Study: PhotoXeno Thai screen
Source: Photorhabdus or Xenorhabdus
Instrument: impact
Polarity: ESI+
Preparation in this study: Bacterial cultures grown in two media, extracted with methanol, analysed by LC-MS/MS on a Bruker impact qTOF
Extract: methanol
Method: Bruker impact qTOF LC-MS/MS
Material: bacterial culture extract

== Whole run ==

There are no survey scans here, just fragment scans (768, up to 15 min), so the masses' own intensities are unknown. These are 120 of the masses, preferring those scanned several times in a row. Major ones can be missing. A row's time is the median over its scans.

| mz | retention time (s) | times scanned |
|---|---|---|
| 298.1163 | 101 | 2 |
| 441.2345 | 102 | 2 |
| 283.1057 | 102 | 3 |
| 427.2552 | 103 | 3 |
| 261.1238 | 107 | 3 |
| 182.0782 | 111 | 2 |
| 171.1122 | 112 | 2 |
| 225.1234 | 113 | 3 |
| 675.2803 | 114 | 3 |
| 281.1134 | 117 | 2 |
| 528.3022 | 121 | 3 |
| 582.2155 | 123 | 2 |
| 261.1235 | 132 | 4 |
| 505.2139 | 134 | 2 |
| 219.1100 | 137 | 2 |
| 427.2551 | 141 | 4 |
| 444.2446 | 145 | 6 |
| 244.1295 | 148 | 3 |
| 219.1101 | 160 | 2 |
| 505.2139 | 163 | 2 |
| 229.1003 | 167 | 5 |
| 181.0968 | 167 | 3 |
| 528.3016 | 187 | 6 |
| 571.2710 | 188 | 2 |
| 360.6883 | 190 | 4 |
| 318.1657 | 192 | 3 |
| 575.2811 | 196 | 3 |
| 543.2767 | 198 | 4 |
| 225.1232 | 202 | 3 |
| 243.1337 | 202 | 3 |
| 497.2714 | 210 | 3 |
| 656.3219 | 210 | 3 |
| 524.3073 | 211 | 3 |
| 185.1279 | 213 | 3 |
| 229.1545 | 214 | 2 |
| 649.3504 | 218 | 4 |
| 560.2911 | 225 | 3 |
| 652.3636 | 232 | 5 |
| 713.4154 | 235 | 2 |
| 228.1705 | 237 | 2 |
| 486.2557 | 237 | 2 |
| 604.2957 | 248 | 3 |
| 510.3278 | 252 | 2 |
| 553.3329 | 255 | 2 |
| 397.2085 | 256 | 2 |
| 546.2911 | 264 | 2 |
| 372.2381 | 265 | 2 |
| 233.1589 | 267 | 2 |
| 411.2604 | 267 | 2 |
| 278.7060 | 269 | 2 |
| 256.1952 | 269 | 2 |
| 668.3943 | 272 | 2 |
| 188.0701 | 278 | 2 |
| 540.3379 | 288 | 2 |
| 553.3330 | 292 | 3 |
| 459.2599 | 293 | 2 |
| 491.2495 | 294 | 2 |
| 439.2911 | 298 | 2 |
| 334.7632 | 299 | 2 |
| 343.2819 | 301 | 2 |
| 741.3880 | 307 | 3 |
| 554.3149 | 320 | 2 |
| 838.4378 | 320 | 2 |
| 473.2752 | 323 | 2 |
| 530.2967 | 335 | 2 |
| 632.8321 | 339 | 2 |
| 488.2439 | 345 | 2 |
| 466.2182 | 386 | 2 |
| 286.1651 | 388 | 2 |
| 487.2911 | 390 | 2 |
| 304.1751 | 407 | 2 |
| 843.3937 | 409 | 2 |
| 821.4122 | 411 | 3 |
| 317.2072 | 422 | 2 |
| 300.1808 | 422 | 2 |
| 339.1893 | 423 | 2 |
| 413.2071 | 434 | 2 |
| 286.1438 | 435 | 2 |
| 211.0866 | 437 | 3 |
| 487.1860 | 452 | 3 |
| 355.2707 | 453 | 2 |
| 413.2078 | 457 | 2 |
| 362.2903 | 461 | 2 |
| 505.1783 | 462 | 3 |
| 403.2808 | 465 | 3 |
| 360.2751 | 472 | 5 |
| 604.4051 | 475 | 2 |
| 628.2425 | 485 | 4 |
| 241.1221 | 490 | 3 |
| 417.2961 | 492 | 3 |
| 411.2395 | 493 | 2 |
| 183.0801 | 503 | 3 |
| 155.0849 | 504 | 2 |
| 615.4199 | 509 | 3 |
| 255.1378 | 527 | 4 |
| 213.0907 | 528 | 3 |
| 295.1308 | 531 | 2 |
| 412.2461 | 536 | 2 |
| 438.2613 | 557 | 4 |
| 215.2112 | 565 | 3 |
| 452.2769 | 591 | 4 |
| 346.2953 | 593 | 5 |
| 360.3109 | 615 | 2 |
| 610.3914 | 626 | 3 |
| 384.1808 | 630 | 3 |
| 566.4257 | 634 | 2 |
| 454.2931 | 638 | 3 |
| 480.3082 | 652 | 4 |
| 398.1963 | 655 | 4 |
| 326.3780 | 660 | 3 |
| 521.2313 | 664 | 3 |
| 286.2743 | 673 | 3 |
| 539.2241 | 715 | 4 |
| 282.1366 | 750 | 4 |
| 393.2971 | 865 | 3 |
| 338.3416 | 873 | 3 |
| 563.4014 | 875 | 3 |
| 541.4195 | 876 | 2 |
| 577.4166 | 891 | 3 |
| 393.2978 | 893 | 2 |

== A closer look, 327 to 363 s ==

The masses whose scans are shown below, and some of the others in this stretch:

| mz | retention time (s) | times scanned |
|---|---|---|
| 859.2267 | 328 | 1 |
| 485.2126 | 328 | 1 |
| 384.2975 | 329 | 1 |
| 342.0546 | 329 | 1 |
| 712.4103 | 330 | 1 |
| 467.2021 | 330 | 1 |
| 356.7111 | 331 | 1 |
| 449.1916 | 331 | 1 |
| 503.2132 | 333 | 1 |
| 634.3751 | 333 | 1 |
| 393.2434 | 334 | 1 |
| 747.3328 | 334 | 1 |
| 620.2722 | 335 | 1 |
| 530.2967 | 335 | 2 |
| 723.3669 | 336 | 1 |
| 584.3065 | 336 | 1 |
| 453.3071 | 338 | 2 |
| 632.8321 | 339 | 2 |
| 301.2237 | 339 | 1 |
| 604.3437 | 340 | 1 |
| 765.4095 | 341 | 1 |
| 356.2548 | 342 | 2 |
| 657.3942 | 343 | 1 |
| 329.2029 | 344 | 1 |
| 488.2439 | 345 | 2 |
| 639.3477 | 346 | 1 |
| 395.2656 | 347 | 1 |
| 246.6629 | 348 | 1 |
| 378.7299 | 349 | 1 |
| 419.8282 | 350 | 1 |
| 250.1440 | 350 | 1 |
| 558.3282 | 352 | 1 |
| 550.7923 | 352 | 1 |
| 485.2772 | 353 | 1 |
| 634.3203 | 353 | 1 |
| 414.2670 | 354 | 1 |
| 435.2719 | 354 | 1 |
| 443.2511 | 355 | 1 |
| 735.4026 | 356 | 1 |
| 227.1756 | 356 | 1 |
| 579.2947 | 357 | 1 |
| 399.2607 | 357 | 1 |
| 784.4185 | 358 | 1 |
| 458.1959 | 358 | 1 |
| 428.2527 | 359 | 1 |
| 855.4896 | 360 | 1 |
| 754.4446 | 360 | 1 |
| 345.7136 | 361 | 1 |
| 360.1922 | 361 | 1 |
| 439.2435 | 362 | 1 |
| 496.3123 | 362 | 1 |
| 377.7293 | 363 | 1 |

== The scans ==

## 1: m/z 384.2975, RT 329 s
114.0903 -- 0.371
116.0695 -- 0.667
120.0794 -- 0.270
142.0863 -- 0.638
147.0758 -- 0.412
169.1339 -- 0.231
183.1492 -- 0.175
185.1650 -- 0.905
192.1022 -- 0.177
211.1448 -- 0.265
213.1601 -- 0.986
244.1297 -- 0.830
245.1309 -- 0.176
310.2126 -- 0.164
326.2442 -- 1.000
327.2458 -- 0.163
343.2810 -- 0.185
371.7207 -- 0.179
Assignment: Small ions: 116.0695 C5H10NO2+. Ranked ion formulas (unconfirmed): C24H38N3O+, score 0.13. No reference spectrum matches.

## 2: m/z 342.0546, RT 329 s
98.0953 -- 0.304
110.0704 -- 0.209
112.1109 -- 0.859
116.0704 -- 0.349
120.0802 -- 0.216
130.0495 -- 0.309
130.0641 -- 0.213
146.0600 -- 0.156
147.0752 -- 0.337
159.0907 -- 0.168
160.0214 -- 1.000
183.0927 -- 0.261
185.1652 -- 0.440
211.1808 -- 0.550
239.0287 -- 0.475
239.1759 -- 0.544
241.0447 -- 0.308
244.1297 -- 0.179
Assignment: Best ion formula, uncertain: C16H12N3O4S+. A better scan would help confirm this.

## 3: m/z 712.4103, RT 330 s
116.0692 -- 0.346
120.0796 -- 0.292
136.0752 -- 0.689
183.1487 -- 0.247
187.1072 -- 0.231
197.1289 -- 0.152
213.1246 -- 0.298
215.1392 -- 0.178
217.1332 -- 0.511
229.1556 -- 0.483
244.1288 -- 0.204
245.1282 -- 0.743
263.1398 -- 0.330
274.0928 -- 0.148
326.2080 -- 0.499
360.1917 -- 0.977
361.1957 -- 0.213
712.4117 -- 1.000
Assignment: Small ions: 116.0692 C5H10NO2+. Formula: undetermined. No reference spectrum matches.

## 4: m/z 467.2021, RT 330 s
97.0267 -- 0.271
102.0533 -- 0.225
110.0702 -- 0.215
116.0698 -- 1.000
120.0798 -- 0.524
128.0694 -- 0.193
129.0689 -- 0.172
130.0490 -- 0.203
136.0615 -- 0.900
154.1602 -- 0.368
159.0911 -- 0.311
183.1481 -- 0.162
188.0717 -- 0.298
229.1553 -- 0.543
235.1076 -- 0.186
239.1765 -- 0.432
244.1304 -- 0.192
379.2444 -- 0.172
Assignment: Best ion formula, uncertain: C22H31N2O9+. This ion alone may not settle the call. Estimated probability 0.67.
Peak formulas, by exact mass:
97.0267: C5H5O2+
102.0533: C4H8NO2+
116.0698: C5H10NO2+
128.0694: C6H10NO2+
129.0689: C10H9+
130.0490: C5H8NO3+
159.0911: C10H11N2+
183.1481: C10H19N2O+
188.0717: C11H10NO2+
244.1304: C15H18NO2+

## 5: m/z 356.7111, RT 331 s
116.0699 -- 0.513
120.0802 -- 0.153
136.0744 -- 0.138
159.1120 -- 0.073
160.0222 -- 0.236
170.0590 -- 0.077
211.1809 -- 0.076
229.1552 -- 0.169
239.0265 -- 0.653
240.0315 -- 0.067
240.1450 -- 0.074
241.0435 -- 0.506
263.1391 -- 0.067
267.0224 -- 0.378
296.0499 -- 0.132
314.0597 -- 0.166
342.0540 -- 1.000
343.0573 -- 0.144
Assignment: Small ions: 116.0699 C5H10NO2+. Formula: undetermined. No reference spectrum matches.

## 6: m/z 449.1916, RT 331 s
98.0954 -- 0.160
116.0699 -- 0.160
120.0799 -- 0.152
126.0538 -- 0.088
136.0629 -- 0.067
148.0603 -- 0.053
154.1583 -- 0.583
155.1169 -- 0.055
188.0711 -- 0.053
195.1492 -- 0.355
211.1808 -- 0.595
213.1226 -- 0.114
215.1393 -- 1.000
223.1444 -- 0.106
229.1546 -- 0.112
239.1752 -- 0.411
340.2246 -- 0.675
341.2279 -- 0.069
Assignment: Small ions: 154.1583 C10H20N+, 116.0699 C5H10NO2+, 98.0954 C6H12N+. Formula: undetermined. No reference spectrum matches.

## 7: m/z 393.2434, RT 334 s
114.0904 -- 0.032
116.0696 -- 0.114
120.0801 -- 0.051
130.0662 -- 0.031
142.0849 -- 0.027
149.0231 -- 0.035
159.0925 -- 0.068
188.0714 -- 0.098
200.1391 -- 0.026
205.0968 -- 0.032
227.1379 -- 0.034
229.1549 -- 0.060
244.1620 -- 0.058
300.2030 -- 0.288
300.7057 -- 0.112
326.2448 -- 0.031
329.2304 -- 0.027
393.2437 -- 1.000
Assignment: Small ions: 116.0696 C5H10NO2+. Formula: undetermined. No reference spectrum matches.

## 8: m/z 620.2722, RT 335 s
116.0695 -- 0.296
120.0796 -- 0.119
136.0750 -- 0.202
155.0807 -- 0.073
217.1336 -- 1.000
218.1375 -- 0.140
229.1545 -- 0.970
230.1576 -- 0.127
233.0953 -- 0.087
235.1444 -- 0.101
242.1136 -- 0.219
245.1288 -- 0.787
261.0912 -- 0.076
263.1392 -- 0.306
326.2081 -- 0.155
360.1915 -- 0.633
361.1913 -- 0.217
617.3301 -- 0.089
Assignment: Likely formula C29H41N5O8S ([M+H]+, ion C29H42N5O8S+). Estimated probability 0.85.
Peak formulas, by exact mass:
116.0695: C5H10NO2+
136.0750: C8H10NO+
155.0807: C7H11N2O2+
229.1545: C11H21N2O3+
Structure candidates for C29H41N5O8S [M+H]+, most likely first:
CSCCC(NC(=O)C(N)CCC(=O)O)C(=O)N1CCCC1C(=O)NC(Cc1ccccc1)C(=O)N1CCCC1C(=O)O (in silico), p=0.21
other, p=0.79

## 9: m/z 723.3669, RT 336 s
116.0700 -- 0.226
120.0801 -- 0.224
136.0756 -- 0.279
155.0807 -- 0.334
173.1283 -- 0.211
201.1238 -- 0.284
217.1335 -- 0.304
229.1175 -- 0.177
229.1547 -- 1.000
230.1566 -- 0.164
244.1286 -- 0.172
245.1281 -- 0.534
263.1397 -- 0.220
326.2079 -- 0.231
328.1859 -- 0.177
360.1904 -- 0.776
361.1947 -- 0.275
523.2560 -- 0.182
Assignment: Likely formula C37H50N6O9 ([M+H]+, ion C37H51N6O9+). Estimated probability 0.79.
Peak formulas, by exact mass:
116.0700: C5H10NO2+
136.0756: C8H10NO+
155.0807: C7H11N2O2+
173.1283: C8H17N2O2+
217.1335: C13H17N2O+
244.1286: C10H18N3O4+
245.1281: C14H17N2O2+

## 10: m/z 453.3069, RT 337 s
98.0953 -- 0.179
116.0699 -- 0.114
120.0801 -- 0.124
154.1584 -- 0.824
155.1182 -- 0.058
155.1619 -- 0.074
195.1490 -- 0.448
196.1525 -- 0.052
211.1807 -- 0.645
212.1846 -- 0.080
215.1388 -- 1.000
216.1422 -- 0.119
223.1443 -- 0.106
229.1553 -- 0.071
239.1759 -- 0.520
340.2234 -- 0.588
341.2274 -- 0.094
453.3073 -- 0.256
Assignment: Likely formula C23H40N4O5 ([M+H]+, ion C23H41N4O5+). Estimated probability 0.76.
Peak formulas, by exact mass:
98.0953: C6H12N+
116.0699: C5H10NO2+
154.1584: C10H20N+
155.1182: C8H15N2O+
195.1490: C11H19N2O+
211.1807: C12H23N2O+
215.1388: C10H19N2O3+
453.3073: C23H41N4O5+ precursor

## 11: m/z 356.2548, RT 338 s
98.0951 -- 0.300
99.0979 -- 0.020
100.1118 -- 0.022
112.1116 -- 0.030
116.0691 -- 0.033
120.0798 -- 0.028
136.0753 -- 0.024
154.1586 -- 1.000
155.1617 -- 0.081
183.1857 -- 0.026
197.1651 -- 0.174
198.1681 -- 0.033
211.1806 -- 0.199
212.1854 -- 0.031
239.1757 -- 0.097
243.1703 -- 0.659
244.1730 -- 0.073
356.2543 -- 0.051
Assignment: Likely formula C18H33N3O4 ([M+H]+, ion C18H34N3O4+). Estimated probability 0.78.
Peak formulas, by exact mass:
98.0951: C6H12N+
154.1586: C10H20N+
197.1651: C11H21N2O+
211.1806: C12H23N2O+
239.1757: C13H23N2O2+
356.2543: C18H34N3O4+ precursor

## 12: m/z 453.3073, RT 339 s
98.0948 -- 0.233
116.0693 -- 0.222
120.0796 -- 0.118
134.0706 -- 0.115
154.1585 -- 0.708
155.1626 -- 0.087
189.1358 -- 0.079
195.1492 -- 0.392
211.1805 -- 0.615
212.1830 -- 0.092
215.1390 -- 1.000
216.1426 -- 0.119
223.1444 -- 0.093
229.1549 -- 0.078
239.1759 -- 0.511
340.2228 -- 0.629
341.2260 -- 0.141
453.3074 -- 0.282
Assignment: Likely formula C23H40N4O5 ([M+H]+, ion C23H41N4O5+). Estimated probability 0.75.
Peak formulas, by exact mass:
98.0948: C6H12N+
116.0693: C5H10NO2+
134.0706: C7H8N3+
154.1585: C10H20N+
189.1358: C12H17N2+
195.1492: C11H19N2O+
211.1805: C12H23N2O+
215.1390: C10H19N2O3+
453.3074: C23H41N4O5+ precursor

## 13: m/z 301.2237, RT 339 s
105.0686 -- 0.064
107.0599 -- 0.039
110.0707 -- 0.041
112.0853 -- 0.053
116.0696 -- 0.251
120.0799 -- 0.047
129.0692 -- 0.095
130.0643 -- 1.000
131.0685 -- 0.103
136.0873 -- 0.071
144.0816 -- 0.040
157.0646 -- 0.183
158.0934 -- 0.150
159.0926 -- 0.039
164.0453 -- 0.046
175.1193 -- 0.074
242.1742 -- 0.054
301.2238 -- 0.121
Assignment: Best ion formula, uncertain: C14H29N4O3+. A better scan would help confirm this. Estimated probability 0.71.
Peak formulas, by exact mass:
105.0686: C8H9+
110.0707: C5H8N3+
112.0853: C5H10N3+
116.0696: C5H10NO2+
129.0692: C10H9+
130.0643: C9H8N+
157.0646: C11H9O+
242.1742: C13H24NO3+
301.2238: C14H29N4O3+ precursor

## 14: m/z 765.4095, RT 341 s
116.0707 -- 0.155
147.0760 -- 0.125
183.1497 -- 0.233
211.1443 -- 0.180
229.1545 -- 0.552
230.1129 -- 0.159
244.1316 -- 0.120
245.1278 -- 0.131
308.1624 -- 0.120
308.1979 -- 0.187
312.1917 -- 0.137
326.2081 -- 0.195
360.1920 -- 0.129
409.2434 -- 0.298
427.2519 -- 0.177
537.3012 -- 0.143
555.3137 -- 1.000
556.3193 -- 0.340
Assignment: Small ions: 116.0707 C5H10NO2+. Formula: undetermined. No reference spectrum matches.

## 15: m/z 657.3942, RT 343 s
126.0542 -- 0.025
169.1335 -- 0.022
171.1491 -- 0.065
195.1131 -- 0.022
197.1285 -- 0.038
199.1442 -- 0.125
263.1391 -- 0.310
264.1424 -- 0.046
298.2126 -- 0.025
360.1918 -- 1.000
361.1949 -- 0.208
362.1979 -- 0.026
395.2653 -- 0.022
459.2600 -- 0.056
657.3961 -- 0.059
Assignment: Likely CC(C)C(N)C(=O)NC(C(=O)NC(C(=O)N1CCCC1C(=O)N1CCCC1C(=O)NC(Cc1ccccc1)C(=O)O)C(C)C)C(C)C or a close isomer (C34H52N6O7, [M+H]+). Estimated probability 0.72.
Peak formulas, by exact mass:
171.1491: C9H19N2O+
199.1442: C10H19N2O2+
459.2600: C24H35N4O5+
657.3961: C34H53N6O7+ precursor

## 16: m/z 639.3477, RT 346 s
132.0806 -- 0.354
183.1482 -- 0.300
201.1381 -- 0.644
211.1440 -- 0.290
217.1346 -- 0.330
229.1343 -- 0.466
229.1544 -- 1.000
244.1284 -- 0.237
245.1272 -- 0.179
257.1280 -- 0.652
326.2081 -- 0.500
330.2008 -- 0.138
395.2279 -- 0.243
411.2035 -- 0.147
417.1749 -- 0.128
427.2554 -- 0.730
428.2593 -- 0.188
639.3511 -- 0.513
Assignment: Likely formula C33H46N6O7 ([M+H]+, ion C33H47N6O7+). A better scan would help confirm this. Estimated probability 0.85.
Peak formulas, by exact mass:
132.0806: C9H10N+
183.1482: C10H19N2O+
201.1381: C13H17N2+
211.1440: C11H19N2O2+
217.1346: C13H17N2O+
229.1343: C14H17N2O+
229.1544: C11H21N2O3+
244.1284: C10H18N3O4+
245.1272: C14H17N2O2+
411.2035: C22H27N4O4+
639.3511: C33H47N6O7+ precursor

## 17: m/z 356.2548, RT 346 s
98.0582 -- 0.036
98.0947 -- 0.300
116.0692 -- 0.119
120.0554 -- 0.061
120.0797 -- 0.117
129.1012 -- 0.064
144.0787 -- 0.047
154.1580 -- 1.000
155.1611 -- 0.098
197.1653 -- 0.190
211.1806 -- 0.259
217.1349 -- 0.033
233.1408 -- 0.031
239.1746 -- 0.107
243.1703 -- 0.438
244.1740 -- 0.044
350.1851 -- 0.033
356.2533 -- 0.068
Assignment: Best ion formula, uncertain: C18H34N3O4+. A better scan would help confirm this. Estimated probability 0.83.
Peak formulas, by exact mass:
98.0947: C6H12N+
116.0692: C5H10NO2+
120.0554: C6H6N3+
129.1012: C6H13N2O+
144.0787: C10H10N+
154.1580: C10H20N+
197.1653: C11H21N2O+
211.1806: C12H23N2O+
239.1746: C13H23N2O2+
356.2533: C18H34N3O4+ precursor

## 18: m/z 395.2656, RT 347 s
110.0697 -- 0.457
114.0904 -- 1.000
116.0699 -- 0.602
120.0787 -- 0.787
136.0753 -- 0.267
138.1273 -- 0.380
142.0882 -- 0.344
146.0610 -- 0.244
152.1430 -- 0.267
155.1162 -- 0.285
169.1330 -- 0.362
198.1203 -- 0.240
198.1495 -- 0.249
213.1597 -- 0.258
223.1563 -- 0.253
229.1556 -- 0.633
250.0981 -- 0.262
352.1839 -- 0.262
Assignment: Small ions: 152.1430 C10H18N+, 116.0699 C5H10NO2+. Formula: undetermined. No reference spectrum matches.

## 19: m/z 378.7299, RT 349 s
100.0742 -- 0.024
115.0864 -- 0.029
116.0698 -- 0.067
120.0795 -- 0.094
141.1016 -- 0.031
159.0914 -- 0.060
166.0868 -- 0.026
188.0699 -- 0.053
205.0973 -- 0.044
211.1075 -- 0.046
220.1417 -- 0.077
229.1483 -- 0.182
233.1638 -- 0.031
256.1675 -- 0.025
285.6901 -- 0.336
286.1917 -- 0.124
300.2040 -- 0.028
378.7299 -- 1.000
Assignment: Small ions: 116.0698 C5H10NO2+, 115.0864 C5H11N2O+. Formula: undetermined. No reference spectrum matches.

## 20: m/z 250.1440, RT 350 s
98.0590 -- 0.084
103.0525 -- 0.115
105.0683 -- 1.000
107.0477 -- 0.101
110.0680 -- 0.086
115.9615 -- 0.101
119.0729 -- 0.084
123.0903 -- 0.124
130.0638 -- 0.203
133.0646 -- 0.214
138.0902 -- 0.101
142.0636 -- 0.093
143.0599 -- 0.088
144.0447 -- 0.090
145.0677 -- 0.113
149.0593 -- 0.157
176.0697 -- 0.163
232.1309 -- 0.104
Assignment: Best ion formula, uncertain: C14H20NO3+. Estimated probability 0.59.
Peak formulas, by exact mass:
98.0590: C5H8NO+
103.0525: C8H7+
105.0683: C8H9+
107.0477: C7H7O+
130.0638: C9H8N+
133.0646: C9H9O+
138.0902: C8H12NO+
149.0593: C9H9O2+
176.0697: C10H10NO2+
232.1309: C14H18NO2+

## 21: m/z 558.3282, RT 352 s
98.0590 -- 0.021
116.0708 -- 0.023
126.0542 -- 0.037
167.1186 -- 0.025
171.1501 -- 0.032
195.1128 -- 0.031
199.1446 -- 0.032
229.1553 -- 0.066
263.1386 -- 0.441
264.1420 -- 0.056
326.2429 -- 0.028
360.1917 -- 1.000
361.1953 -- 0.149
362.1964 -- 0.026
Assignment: Tentatively CC(C)C(N)C(=O)NC(C(=O)N1CCCC1C(=O)N1CCCC1C(=O)NC(Cc1ccccc1)C(=O)O)C(C)C or a related isomer (C29H43N5O6, [M+H]+). Estimated probability 0.53.
Peak formulas, by exact mass:
360.1917: C19H26N3O4+
Structure candidates for C29H43N5O6 [M+H]+, most likely first:
CC(C)C(N)C(=O)NC(C(=O)N1CCCC1C(=O)N1CCCC1C(=O)NC(Cc1ccccc1)C(=O)O)C(C)C, p=0.46
other, p=0.54

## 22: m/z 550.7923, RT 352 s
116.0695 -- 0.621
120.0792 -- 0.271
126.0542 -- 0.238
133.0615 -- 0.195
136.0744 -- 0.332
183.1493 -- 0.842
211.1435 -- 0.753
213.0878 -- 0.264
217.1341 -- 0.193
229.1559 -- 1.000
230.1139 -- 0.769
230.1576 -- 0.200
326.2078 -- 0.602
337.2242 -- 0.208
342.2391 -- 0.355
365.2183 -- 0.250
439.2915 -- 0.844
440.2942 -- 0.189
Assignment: Small ions: 116.0695 C5H10NO2+. Formula: undetermined. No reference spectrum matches.

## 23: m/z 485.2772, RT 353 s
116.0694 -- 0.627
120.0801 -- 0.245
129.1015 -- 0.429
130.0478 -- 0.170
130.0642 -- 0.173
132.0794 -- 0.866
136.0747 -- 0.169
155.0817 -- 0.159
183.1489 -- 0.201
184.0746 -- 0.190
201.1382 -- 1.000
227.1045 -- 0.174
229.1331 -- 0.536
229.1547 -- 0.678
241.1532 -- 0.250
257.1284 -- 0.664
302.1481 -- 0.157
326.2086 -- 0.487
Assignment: Best ion formula, uncertain: C26H37N4O5+. A better scan would help confirm this. Estimated probability 0.74.
Peak formulas, by exact mass:
116.0694: C5H10NO2+
129.1015: C6H13N2O+
130.0642: C9H8N+
132.0794: C9H10N+
136.0747: C8H10NO+
155.0817: C7H11N2O2+
183.1489: C10H19N2O+
201.1382: C13H17N2+
227.1045: C15H15O2+
229.1331: C14H17N2O+
241.1532: C12H21N2O3+
302.1481: C16H20N3O3+

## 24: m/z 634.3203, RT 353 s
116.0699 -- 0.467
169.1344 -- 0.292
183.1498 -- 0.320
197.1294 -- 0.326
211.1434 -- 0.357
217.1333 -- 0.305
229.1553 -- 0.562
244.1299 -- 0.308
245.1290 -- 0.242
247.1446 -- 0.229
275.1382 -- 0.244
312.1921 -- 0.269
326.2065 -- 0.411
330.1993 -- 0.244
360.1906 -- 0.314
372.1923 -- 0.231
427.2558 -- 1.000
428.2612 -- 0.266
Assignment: Best ion formula, uncertain: C32H45N5NaO7+. This ion alone may not settle the call. Estimated probability 0.80.
Peak formulas, by exact mass:
116.0699: C5H10NO2+
169.1344: C9H17N2O+
183.1498: C10H19N2O+
217.1333: C13H17N2O+

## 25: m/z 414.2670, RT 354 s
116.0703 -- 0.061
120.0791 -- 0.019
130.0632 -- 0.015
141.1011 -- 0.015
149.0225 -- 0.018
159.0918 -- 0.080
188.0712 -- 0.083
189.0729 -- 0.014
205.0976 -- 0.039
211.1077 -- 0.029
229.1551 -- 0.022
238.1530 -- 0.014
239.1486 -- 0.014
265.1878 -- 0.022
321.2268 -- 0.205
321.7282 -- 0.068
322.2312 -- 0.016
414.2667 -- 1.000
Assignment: Small ions: 116.0703 C5H10NO2+. Formula: undetermined. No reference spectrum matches.

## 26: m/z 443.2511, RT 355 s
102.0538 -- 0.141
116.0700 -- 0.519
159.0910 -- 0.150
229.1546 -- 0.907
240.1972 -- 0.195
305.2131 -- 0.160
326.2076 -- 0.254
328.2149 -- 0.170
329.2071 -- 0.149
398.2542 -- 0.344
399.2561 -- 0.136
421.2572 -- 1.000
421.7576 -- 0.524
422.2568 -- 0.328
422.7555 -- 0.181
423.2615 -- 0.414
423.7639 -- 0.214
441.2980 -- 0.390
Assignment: Small ions: 116.0700 C5H10NO2+, 102.0538 C4H8NO2+. Formula: undetermined. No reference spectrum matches.

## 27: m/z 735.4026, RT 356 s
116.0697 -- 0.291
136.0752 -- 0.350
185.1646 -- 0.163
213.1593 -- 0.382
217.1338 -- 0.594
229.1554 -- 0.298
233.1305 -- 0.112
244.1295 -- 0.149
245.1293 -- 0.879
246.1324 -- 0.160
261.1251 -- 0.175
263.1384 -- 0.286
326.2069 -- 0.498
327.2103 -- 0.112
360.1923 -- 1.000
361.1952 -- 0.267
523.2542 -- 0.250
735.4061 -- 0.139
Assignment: Tentatively CC(C)CC(N)C(=O)NC(C(=O)NC(Cc1ccc(O)cc1)C(=O)N1CCCC1C(=O)NC(Cc1ccccc1)C(=O)N1CCCC1C(=O)O)C(C)C or a related isomer (C39H54N6O8, [M+H]+). Estimated probability 0.52.
Peak formulas, by exact mass:
116.0697: C5H10NO2+
136.0752: C8H10NO+
185.1646: C10H21N2O+
213.1593: C11H21N2O2+
217.1338: C13H17N2O+
233.1305: C18H17+
261.1251: C19H17O+
735.4061: C39H55N6O8+ precursor
Structure candidates for C39H54N6O8 [M+H]+, most likely first:
CC(C)CC(N)C(=O)NC(C(=O)NC(Cc1ccc(O)cc1)C(=O)N1CCCC1C(=O)NC(Cc1ccccc1)C(=O)N1CCCC1C(=O)O)C(C)C, p=0.29
other, p=0.71

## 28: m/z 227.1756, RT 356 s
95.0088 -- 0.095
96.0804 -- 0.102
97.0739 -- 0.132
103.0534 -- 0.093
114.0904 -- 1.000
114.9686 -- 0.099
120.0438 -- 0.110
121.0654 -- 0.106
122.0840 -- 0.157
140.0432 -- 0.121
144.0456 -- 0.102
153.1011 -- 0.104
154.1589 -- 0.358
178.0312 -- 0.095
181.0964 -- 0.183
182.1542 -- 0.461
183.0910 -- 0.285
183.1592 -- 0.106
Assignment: The ion is C12H23N2O2+. A better scan would help confirm this. Estimated probability 0.93.
Peak formulas, by exact mass:
96.0804: C6H10N+
97.0739: C5H9N2+
103.0534: C8H7+
114.0904: C6H12NO+
120.0438: C7H6NO+
121.0654: C8H9O+
153.1011: C8H13N2O+
154.1589: C10H20N+
182.1542: C11H20NO+

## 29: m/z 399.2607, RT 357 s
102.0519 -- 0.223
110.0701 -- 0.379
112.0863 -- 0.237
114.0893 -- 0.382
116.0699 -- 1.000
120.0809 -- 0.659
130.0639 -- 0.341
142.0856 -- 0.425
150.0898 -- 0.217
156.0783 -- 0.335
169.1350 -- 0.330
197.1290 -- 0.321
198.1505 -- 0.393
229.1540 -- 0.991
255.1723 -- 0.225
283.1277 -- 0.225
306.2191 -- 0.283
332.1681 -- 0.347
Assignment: Small ions: 116.0699 C5H10NO2+. Formula: undetermined. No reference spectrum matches.

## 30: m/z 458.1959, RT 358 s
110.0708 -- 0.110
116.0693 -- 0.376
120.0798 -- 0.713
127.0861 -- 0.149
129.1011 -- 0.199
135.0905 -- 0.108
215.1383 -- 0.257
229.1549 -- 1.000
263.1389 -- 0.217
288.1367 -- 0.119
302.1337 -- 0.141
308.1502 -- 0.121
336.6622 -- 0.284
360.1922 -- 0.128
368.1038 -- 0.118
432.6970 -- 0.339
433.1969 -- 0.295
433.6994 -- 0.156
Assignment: Small ions: 116.0693 C5H10NO2+. Formula: undetermined. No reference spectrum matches.

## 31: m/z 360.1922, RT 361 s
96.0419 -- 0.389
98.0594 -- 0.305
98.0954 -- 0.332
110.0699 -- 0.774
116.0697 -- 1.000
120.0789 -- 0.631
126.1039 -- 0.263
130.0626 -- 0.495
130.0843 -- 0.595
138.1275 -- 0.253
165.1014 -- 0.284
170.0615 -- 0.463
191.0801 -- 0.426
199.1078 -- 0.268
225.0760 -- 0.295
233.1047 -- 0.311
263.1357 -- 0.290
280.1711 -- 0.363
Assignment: Small ions: 138.1275 C9H16N+, 116.0697 C5H10NO2+, 98.0954 C6H12N+. Ranked ion formulas (unconfirmed): C16H30N3O4S+, score 0.11. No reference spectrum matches.

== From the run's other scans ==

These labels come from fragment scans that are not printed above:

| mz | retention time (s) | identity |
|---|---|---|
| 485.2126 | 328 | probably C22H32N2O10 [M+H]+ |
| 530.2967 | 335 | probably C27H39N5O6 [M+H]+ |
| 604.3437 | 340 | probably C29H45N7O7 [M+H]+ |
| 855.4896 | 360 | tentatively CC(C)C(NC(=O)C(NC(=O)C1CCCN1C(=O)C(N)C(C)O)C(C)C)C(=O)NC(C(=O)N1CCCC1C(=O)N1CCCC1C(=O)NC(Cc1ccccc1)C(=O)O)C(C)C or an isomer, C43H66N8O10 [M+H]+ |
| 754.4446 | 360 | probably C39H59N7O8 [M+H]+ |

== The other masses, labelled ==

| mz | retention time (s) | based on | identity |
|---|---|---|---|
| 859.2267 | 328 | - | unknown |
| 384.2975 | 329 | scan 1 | unknown |
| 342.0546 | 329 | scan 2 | tentatively C16H12N3O4S+ |
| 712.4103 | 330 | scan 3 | unknown |
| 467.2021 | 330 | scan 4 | tentatively C22H31N2O9+ |
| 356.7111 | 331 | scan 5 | unknown |
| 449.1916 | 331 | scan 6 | unknown |
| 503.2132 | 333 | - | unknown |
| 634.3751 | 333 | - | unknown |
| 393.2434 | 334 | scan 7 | unknown |
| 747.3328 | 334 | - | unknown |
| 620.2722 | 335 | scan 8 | probably C29H41N5O8S [M+H]+ |
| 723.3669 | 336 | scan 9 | probably C37H50N6O9 [M+H]+ |
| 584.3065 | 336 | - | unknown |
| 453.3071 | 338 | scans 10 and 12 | probably C23H40N4O5 [M+H]+ |
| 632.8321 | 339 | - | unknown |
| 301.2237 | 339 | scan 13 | tentatively C14H29N4O3+ |
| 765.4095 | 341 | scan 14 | unknown |
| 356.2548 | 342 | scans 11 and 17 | probably C18H33N3O4 [M+H]+ |
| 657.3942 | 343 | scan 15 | likely CC(C)C(N)C(=O)NC(C(=O)NC(C(=O)N1CCCC1C(=O)N1CCCC1C(=O)NC(Cc1ccccc1)C(=O)O)C(C)C)C(C)C or an isomer, C34H52N6O7 [M+H]+ |
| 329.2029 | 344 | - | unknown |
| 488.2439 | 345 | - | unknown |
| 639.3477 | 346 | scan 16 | probably C33H46N6O7 [M+H]+ |
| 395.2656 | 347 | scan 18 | unknown |
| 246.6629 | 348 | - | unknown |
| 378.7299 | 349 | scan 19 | unknown |
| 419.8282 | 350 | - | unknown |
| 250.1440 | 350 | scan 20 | tentatively C14H20NO3+ |
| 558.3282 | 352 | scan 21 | tentatively CC(C)C(N)C(=O)NC(C(=O)N1CCCC1C(=O)N1CCCC1C(=O)NC(Cc1ccccc1)C(=O)O)C(C)C or an isomer, C29H43N5O6 [M+H]+ |
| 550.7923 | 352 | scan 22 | unknown |
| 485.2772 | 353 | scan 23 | tentatively C26H37N4O5+ |
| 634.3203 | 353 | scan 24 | tentatively C32H45N5NaO7+ |
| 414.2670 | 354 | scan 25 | unknown |
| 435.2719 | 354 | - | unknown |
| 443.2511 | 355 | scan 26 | unknown |
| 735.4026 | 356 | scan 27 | tentatively CC(C)CC(N)C(=O)NC(C(=O)NC(Cc1ccc(O)cc1)C(=O)N1CCCC1C(=O)NC(Cc1ccccc1)C(=O)N1CCCC1C(=O)O)C(C)C or an isomer, C39H54N6O8 [M+H]+ |
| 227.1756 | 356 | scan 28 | probably C12H23N2O2+ |
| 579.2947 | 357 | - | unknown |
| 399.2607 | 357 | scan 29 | unknown |
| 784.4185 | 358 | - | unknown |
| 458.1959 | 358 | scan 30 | unknown |
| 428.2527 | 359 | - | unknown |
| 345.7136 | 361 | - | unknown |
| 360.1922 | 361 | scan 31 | unknown |
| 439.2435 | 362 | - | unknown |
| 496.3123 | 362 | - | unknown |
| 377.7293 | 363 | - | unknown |